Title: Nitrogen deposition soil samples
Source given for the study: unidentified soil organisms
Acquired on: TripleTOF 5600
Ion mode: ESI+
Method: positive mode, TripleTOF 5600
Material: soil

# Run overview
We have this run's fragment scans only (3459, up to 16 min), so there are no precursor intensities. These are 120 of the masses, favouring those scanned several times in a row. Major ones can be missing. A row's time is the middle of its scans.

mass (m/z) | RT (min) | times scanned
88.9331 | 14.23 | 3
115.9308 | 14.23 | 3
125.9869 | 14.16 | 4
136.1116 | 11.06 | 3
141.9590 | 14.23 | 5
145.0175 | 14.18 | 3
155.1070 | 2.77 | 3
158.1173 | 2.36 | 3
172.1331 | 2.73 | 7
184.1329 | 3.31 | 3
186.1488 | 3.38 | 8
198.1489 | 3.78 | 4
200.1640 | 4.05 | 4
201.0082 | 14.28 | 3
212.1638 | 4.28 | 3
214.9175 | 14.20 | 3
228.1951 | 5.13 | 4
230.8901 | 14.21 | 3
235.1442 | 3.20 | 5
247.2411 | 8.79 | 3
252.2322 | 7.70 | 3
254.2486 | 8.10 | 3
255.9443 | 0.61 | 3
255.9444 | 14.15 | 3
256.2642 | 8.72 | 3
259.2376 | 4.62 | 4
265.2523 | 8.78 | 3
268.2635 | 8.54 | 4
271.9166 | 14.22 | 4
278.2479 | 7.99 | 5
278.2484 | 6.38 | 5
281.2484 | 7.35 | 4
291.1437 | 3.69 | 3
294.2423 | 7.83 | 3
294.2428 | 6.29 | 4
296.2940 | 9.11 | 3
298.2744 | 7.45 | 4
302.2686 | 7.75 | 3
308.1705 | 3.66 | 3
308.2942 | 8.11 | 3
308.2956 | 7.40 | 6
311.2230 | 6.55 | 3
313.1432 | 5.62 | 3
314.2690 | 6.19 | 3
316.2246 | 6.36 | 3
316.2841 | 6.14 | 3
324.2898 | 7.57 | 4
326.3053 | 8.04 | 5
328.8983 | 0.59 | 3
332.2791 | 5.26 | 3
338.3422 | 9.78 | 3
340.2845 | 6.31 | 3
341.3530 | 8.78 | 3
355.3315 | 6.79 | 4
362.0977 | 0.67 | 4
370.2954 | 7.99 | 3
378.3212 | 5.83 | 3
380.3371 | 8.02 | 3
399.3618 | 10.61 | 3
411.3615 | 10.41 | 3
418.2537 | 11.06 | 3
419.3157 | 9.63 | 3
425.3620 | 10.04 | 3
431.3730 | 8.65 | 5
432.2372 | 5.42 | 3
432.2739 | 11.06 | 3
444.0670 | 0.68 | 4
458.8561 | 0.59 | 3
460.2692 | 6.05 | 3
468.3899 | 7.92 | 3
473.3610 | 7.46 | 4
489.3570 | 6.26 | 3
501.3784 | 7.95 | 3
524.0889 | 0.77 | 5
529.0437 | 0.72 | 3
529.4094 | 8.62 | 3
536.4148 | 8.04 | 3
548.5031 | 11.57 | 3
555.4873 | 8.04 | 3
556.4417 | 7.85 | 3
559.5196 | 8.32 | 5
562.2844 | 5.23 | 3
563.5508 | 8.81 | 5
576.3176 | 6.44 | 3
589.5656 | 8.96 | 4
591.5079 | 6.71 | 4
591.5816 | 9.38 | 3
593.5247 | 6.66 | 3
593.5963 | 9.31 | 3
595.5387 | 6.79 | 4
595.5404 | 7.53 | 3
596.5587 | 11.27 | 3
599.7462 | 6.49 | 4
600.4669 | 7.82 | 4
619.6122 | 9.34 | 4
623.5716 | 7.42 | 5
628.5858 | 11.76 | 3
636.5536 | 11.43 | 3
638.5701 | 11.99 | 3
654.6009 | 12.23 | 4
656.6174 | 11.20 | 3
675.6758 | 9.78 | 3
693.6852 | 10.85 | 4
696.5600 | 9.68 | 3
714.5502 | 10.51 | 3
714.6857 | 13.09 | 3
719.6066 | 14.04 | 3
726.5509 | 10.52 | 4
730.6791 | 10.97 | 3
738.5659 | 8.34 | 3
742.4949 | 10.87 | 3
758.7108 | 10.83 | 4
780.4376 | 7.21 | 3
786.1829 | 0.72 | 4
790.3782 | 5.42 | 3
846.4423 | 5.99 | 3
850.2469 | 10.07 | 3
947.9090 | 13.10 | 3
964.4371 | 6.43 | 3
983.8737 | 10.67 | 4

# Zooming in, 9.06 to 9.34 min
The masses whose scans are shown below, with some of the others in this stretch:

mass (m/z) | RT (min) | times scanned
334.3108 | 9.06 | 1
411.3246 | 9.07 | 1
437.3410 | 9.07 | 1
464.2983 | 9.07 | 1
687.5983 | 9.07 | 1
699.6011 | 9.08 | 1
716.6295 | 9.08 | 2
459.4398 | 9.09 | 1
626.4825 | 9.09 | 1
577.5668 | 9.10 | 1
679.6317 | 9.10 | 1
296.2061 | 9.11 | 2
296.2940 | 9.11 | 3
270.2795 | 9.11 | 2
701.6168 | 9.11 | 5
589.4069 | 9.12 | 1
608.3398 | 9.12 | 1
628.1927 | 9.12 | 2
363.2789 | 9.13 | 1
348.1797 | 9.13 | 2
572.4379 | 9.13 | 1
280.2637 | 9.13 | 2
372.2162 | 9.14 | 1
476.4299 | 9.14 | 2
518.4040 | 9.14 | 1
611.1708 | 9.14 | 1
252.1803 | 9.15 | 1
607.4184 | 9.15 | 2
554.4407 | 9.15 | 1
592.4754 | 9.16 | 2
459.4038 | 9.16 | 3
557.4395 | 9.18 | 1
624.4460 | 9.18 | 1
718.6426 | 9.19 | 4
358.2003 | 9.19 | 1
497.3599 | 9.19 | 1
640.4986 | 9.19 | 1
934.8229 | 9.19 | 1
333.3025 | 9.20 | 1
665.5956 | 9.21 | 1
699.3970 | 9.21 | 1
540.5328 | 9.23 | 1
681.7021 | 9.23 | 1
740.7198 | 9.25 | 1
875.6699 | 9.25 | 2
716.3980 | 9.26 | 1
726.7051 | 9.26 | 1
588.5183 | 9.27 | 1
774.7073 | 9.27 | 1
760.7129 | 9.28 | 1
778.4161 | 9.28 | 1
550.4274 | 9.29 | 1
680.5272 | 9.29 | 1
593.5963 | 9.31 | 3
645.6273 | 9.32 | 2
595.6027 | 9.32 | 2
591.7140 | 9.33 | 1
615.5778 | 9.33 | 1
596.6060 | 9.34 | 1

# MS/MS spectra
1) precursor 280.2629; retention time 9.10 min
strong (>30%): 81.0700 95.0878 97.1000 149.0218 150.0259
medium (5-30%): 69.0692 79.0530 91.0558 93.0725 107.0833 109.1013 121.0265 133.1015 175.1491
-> The ion is C18H34NO+. This scan alone may not settle the call. Some main peaks are unassigned, so the spectrum may be mixed.

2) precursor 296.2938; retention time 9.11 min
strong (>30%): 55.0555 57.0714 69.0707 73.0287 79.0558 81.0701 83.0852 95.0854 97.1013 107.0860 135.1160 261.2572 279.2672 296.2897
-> Mass differences fit NH3 to 279.2672, H2O + NH3 to 261.2572. Small ions: 97.1013 C7H13+, 95.0854 C7H11+, 83.0852 C6H11+, 81.0701 C6H9+, 73.0287 C3H5O2+, 69.0707 C5H9+, 55.0555 C4H7+.

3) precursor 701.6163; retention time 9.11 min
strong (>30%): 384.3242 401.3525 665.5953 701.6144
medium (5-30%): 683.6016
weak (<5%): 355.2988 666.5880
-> [M+H]+ of C44H80N2O4; a weak lead is CCCCCCC(O)CCCCCCCCCCC(=O)NCc1cccc(CNC(=O)CCCCCCCCCCC(O)CCCCCC)c1 or something close to it. Confidence 0.55. Class: Fatty Acyls.
Assigned peaks: 401.3525 C26H45N2O+; 665.5953 C44H77N2O2+ (loss of 2 H2O); 701.6144 precursor

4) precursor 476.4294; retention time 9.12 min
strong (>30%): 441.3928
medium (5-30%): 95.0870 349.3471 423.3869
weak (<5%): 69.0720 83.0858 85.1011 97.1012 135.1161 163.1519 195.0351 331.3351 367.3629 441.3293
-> Likely the lipid MG 24:0;O (C27H54O5, [M+NH4]+). Confidence 0.75.
Assigned peaks: 95.0870 C7H11+; 349.3471 C24H45O+; 423.3869 C27H51O3+ (loss of 2 H2O + NH3); 441.3928 C27H53O4+ (loss of H2O + NH3)

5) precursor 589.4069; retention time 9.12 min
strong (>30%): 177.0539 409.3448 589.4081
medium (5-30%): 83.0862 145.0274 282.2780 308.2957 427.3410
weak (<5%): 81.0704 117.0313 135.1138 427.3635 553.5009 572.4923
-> Tentative composition C35H57O7+. This ion alone may not settle the call. Confidence 0.58.
Assigned peaks: 83.0862 C6H11+; 177.0539 C10H9O3+; 409.3448 C29H45O+ (loss of C6H12O6); 427.3410 C25H47O5+ (loss of C10H10O2); 589.4081 precursor

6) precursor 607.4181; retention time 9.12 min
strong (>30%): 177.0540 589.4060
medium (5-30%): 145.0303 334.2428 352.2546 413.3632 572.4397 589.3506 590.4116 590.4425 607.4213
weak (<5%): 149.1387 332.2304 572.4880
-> Tentative composition C35H59O8+. This ion alone may not settle the call.

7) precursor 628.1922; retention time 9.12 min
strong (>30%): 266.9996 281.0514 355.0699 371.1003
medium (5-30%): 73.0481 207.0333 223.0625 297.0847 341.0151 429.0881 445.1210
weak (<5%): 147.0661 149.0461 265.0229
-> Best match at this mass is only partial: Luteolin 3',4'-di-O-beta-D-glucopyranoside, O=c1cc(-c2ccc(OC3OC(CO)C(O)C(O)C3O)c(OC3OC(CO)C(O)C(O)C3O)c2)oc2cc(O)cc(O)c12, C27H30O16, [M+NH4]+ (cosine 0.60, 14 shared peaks).

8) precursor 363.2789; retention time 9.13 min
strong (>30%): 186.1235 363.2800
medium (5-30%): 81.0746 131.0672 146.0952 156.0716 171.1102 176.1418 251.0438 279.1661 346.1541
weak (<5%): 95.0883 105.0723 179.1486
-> The ion is C25H35N2+. This scan alone may not settle the call.

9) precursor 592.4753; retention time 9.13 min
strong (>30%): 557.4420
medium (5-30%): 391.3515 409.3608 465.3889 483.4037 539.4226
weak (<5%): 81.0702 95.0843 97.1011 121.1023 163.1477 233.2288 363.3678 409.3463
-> [M+NH4]+ of C32H62O8; a weak lead is bis[(2S)-2,3-dihydroxypropyl] hexacosanedioate, O=C(CCCCCCCCCCCCCCCCCCCCCCCCC(=O)OCC(O)CO)OCC(O)CO or something close to it. Confidence 0.50. Class: Glycerolipids.
Assigned peaks: 483.4037 C29H55O5+; 557.4420 C32H61O7+ (loss of H2O + NH3)

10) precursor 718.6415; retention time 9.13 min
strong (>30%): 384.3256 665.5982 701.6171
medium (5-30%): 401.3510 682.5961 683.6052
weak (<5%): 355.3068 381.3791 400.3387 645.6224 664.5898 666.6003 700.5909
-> C44H84N3O4+; most likely C44H80N2O4 as [M+NH4]+. No structure assigned. Confidence 0.71.
Assigned peaks: 665.5982 C44H77N2O2+ (loss of 2 H2O + NH3); 683.6052 C44H79N2O3+ (loss of H2O + NH3); 701.6171 C44H81N2O4+ (loss of NH3)

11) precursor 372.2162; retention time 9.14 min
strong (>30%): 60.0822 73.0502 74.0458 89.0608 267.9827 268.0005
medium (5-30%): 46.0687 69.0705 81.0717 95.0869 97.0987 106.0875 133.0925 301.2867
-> The ion is C22H30NO4+. This ion alone may not settle the call. Some main peaks are unassigned, so the spectrum may be mixed.

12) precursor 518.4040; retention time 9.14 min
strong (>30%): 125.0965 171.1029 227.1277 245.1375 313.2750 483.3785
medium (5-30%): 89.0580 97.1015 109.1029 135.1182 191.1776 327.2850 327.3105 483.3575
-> Tentative composition C28H56NO7+.
Assigned peaks: 97.1015 C7H13+; 125.0965 C8H13O+; 135.1182 C10H15+; 171.1029 C9H15O3+; 227.1277 C12H19O4+; 245.1375 C12H21O5+; 313.2750 C19H37O3+

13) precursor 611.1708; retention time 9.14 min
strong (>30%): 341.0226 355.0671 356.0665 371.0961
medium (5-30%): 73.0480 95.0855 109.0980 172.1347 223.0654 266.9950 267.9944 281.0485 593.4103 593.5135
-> Small ions: 172.1347 C9H18NO2+, 95.0855 C7H11+.

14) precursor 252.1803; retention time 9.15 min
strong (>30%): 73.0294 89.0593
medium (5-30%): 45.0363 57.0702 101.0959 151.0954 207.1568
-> [M+NH4]+ of C11H22O5; best candidate, uncertain: 2-[2-(2-butoxyethoxy)ethoxy]ethyl formate, CCCCOCCOCCOCCOC=O. Confidence 0.52. Class: Carboxylic acids and derivatives.
Assigned peaks: 57.0702 C4H9+ (loss of C7H17NO5); 73.0294 C3H5O2+; 89.0593 C4H9O2+ (loss of C7H17NO3); 101.0959 C6H13O+ (loss of C5H13NO4)
Chance of each structure for C11H22O5 [M+NH4]+: 2-[2-(2-butoxyethoxy)ethoxy]ethyl formate, CCCCOCCOCCOCCOC=O 52%; other 48%

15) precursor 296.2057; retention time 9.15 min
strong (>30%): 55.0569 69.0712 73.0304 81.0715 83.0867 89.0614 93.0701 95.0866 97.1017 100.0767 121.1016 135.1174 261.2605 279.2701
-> Formula candidates: C13H30NO6+ 0.22. Small ions: 135.1174 C10H15+, 121.1016 C9H13+, 100.0767 C5H10NO+, 97.1017 C7H13+, 95.0866 C7H11+, 93.0701 C7H9+, 83.0867 C6H11+, 69.0712 C5H9+.

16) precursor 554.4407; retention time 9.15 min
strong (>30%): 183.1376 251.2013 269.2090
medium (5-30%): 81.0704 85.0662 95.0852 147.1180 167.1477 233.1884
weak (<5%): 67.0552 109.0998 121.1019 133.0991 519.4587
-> C32H60NO6+; most likely C32H56O6 as [M+NH4]+. No structure assigned. Confidence 0.74.
Assigned peaks: 67.0552 C5H7+; 81.0704 C6H9+; 85.0662 C5H9O+; 95.0852 C7H11+; 121.1019 C9H13+; 147.1180 C11H15+; 183.1376 C11H19O2+; 251.2013 C16H27O2+

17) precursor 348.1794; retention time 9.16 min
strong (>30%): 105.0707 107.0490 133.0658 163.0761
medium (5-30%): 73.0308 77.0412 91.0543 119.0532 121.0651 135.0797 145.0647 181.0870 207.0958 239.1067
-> C19H26NO5+; most likely C19H22O5 as [M+NH4]+. No structure assigned. Confidence 0.73.
Assigned peaks: 91.0543 C7H7+; 105.0707 C8H9+; 107.0490 C7H7O+; 121.0651 C8H9O+; 133.0658 C9H9O+; 135.0797 C9H11O+; 145.0647 C10H9O+; 163.0761 C10H11O2+ (loss of C9H15NO3); 181.0870 C10H13O3+ (loss of C9H13NO2); 239.1067 C16H15O2+
Chance of each structure for C19H22O5 [M+NH4]+: OCC(O)COc1ccc(Cc2ccc(OCC3CO3)cc2)cc1 14%; OCC(O)COc1ccccc1Cc1ccccc1OCC1CO1 6%; OCC(O)COc1ccccc1Cc1ccc(OCC2CO2)cc1 5%; other 75%

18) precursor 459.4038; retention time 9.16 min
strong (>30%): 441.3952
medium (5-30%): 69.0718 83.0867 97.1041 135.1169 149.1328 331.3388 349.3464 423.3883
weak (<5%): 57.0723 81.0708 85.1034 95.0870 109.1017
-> Comes out with scan 4, and together they fit one molecule, C27H54O5, as [M+NH4]+ there and [M+H]+ here. Likely the lipid MG 24:0;O (C27H54O5, [M+H]+). Confidence 0.70.
Assigned peaks: 81.0708 C6H9+; 83.0867 C6H11+; 95.0870 C7H11+; 109.1017 C8H13+; 135.1169 C10H15+; 149.1328 C11H17+; 331.3388 C24H43+; 349.3464 C24H45O+; 441.3952 C27H53O4+ (loss of H2O)

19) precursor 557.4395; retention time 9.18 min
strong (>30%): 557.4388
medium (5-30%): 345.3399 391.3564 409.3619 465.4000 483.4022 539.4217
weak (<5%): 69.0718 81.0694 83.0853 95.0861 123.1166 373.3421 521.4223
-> Appears at about the same time as scan 9, and together they fit one molecule, C32H62O8, as [M+NH4]+ there and [M+H-H2O]+ here. Without that clue: Mass differences fit 2 H2O to 521.4223. Small ions: 95.0861 C7H11+, 83.0853 C6H11+.

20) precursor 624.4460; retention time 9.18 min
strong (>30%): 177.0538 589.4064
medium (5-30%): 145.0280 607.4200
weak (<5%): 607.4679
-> C35H62NO8+; most likely C35H58O8 as [M+NH4]+. No structure assigned. Confidence 0.99. Class: Cinnamic acids and derivatives.
Assigned peaks: 145.0280 C9H5O2+; 177.0538 C10H9O3+; 607.4200 C35H59O8+ (loss of NH3)
Chance of each structure for C35H58O8 [M+NH4]+: COc1cc(C=CC(=O)OCC(O)COC(=O)CCCCCCCCCCCCCCCCCCCCCO)ccc1O (in silico) 11%; COc1cc(C=CC(=O)OCCCCCCCCCCCCCCCCCCCCCC(=O)OCC(O)CO)ccc1O (in silico) 5%; other 84%

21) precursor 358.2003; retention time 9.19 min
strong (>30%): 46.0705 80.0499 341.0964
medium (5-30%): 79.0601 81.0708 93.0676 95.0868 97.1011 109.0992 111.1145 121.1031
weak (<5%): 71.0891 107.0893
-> Tentative composition C21H28NO4+. This scan alone may not settle the call. Confidence 0.74.
Assigned peaks: 80.0499 C5H6N+; 81.0708 C6H9+; 95.0868 C7H11+; 97.1011 C7H13+

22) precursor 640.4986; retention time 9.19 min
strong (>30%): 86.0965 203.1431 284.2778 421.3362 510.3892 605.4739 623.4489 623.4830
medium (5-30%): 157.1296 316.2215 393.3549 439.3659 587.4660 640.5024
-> Small ions: 86.0965 C5H12N+.

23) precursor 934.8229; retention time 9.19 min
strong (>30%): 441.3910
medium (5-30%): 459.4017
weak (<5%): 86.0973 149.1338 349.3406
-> Appears at about the same time as scan 4, and the two masses fit one molecule, C27H54O5, as [M+NH4]+ there and [2M+NH4]+ here. That would make the ion C54H112NO10+.

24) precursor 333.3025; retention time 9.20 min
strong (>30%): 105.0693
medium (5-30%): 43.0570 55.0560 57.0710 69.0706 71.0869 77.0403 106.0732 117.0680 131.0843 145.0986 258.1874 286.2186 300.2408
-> Small ions: 71.0869 C5H11+, 69.0706 C5H9+, 57.0710 C4H9+.

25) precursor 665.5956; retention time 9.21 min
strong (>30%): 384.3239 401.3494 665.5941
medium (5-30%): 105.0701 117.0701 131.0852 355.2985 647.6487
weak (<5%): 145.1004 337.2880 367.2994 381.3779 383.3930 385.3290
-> Small ions: 117.0701 C9H9+, 105.0701 C8H9+.

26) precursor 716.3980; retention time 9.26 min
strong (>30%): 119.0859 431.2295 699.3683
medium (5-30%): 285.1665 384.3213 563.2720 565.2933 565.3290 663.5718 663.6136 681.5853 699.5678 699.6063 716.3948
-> Formula candidates: C39H58NO11+ 0.24. Small ions: 119.0859 C9H11+.

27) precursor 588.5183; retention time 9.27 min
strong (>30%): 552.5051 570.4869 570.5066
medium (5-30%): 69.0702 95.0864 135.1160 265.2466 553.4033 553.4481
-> Tentative composition C34H70NO6+. Confidence 0.75.
Assigned peaks: 69.0702 C5H9+; 95.0864 C7H11+; 135.1160 C10H15+; 570.5066 C34H68NO5+ (loss of H2O)
Chance of each structure for C34H69NO6 [M+H]+: N-(1,3,11,12,18-pentahydroxyoctadecan-2-yl)hexadecanamide, CCCCCCCCCCCCCCCC(=O)NC(CO)C(O)CCCCCCCC(O)C(O)CCCCCCO 14%; CCCCCCCCCCCCCCCC(=O)N(CCCCCCCCCCCC)CC(O)C(O)C(O)C(O)CO 3%; other 83%

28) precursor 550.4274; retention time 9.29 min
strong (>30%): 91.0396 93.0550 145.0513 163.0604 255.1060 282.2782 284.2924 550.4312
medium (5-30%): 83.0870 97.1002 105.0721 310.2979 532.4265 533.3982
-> Tentative composition C29H60NO8+. This scan alone may not settle the call. Confidence 0.73.
Assigned peaks: 83.0870 C6H11+; 91.0396 C3H7O3+; 93.0550 C3H9O3+; 97.1002 C7H13+; 163.0604 C6H11O5+; 282.2782 C18H36NO+; 532.4265 C29H58NO7+ (loss of H2O); 550.4312 precursor

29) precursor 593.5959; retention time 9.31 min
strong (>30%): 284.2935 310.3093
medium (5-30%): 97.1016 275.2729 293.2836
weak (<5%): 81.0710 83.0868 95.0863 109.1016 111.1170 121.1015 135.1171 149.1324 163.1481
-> Tentative composition C38H77N2O2+. Confidence 0.86.
Assigned peaks: 83.0868 C6H11+; 95.0863 C7H11+; 97.1016 C7H13+; 135.1171 C10H15+; 149.1324 C11H17+; 275.2729 C20H35+; 284.2935 C18H38NO+; 293.2836 C20H37O+; 310.3093 C20H40NO+

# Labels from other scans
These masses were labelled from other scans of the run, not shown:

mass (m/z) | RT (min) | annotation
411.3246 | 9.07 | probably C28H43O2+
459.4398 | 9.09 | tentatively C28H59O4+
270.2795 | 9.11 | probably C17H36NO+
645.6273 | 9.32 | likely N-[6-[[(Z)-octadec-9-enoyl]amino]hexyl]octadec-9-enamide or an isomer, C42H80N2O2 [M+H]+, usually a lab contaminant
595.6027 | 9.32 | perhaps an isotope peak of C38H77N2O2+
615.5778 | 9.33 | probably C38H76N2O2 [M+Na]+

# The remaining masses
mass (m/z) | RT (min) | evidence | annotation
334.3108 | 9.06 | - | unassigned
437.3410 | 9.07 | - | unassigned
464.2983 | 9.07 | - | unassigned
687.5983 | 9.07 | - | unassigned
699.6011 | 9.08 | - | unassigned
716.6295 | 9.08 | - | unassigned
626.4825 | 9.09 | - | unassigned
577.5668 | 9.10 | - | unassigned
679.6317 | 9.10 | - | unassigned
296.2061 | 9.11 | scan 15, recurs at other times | unassigned (perhaps background, or a peak's tail)
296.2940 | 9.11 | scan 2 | unassigned
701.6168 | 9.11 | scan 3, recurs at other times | tentatively CCCCCCC(O)CCCCCCCCCCC(=O)NCc1cccc(CNC(=O)CCCCCCCCCCC(O)CCCCCC)c1 or an isomer, C44H80N2O4 [M+H]+, usually a lab contaminant (perhaps background, or a peak's tail)
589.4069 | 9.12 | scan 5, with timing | probably [M+H-H2O]+ of the molecule that gives 624.4460 (C35H58O8)
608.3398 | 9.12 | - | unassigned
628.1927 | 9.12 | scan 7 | unassigned
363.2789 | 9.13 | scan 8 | probably C25H35N2+
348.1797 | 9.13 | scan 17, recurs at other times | probably C19H22O5 [M+NH4]+ (perhaps background, or a peak's tail)
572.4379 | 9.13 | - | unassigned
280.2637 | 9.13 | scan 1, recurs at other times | probably C18H34NO+ (the spectrum may be mixed) (perhaps background, or a peak's tail)
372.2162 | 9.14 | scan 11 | probably C22H30NO4+ (the spectrum may be mixed)
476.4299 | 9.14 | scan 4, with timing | probably [M+NH4]+ of the molecule that gives 459.4038 (likely MG 24:0;O)
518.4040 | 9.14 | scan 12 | tentatively C28H56NO7+
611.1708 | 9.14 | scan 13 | unassigned
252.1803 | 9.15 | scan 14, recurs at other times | tentatively 2-[2-(2-butoxyethoxy)ethoxy]ethyl formate, C11H22O5 [M+NH4]+, usually a lab contaminant (perhaps background, or a peak's tail)
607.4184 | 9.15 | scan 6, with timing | probably [M+H]+ of the molecule that gives 624.4460 (C35H58O8)
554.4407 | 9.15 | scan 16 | probably C32H56O6 [M+NH4]+
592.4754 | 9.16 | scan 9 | tentatively bis[(2S)-2,3-dihydroxypropyl] hexacosanedioate or an isomer, C32H62O8 [M+NH4]+
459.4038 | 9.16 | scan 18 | likely MG 24:0;O, C27H54O5 [M+H]+
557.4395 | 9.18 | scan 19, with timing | probably [M+H-H2O]+ of the molecule that gives 592.4754 (C32H62O8)
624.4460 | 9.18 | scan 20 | probably C35H58O8 [M+NH4]+
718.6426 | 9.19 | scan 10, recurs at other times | probably C44H80N2O4 [M+NH4]+ (perhaps background, or a peak's tail)
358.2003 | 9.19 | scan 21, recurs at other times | tentatively C21H28NO4+ (perhaps background, or a peak's tail)
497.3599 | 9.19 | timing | probably [M+K]+ of the molecule that gives 459.4038 (likely MG 24:0;O)
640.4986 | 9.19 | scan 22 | unassigned
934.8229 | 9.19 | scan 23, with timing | probably [2M+NH4]+ of the molecule that gives 459.4038 (likely MG 24:0;O)
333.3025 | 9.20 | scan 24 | unassigned
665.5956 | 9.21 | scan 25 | unassigned
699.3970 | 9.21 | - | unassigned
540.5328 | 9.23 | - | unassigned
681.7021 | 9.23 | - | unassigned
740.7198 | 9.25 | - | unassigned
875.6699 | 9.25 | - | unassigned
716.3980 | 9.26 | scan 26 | unassigned
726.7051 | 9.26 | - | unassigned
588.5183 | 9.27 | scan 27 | tentatively C34H70NO6+
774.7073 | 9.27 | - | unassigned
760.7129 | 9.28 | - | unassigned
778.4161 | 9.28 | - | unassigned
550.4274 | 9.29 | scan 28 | tentatively C29H60NO8+
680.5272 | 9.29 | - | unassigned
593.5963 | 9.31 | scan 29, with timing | probably [M+H]+ of the molecule that gives 615.5778 (C38H76N2O2)
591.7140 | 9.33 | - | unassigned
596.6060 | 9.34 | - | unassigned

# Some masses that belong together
- At 9.16 min, 2 masses probably come from one molecule, tentatively bis[(2S)-2,3-dihydroxypropyl] hexacosanedioate or an isomer (C32H62O8): 592.4754 [M+NH4]+ and 557.4395 [M+H-H2O]+.
- At 9.16 min, 4 masses probably come from one molecule, likely MG 24:0;O (C27H54O5): 459.4038 [M+H]+, 476.4299 [M+NH4]+, 497.3599 [M+K]+ and 934.8229 [2M+NH4]+.
- At 9.18 min, 3 masses probably come from one molecule, C35H58O8: 624.4460 [M+NH4]+, 607.4184 [M+H]+ and 589.4069 [M+H-H2O]+.
- At 9.33 min, 2 masses probably come from one molecule, C38H76N2O2: 615.5778 [M+Na]+ and 593.5963 [M+H]+.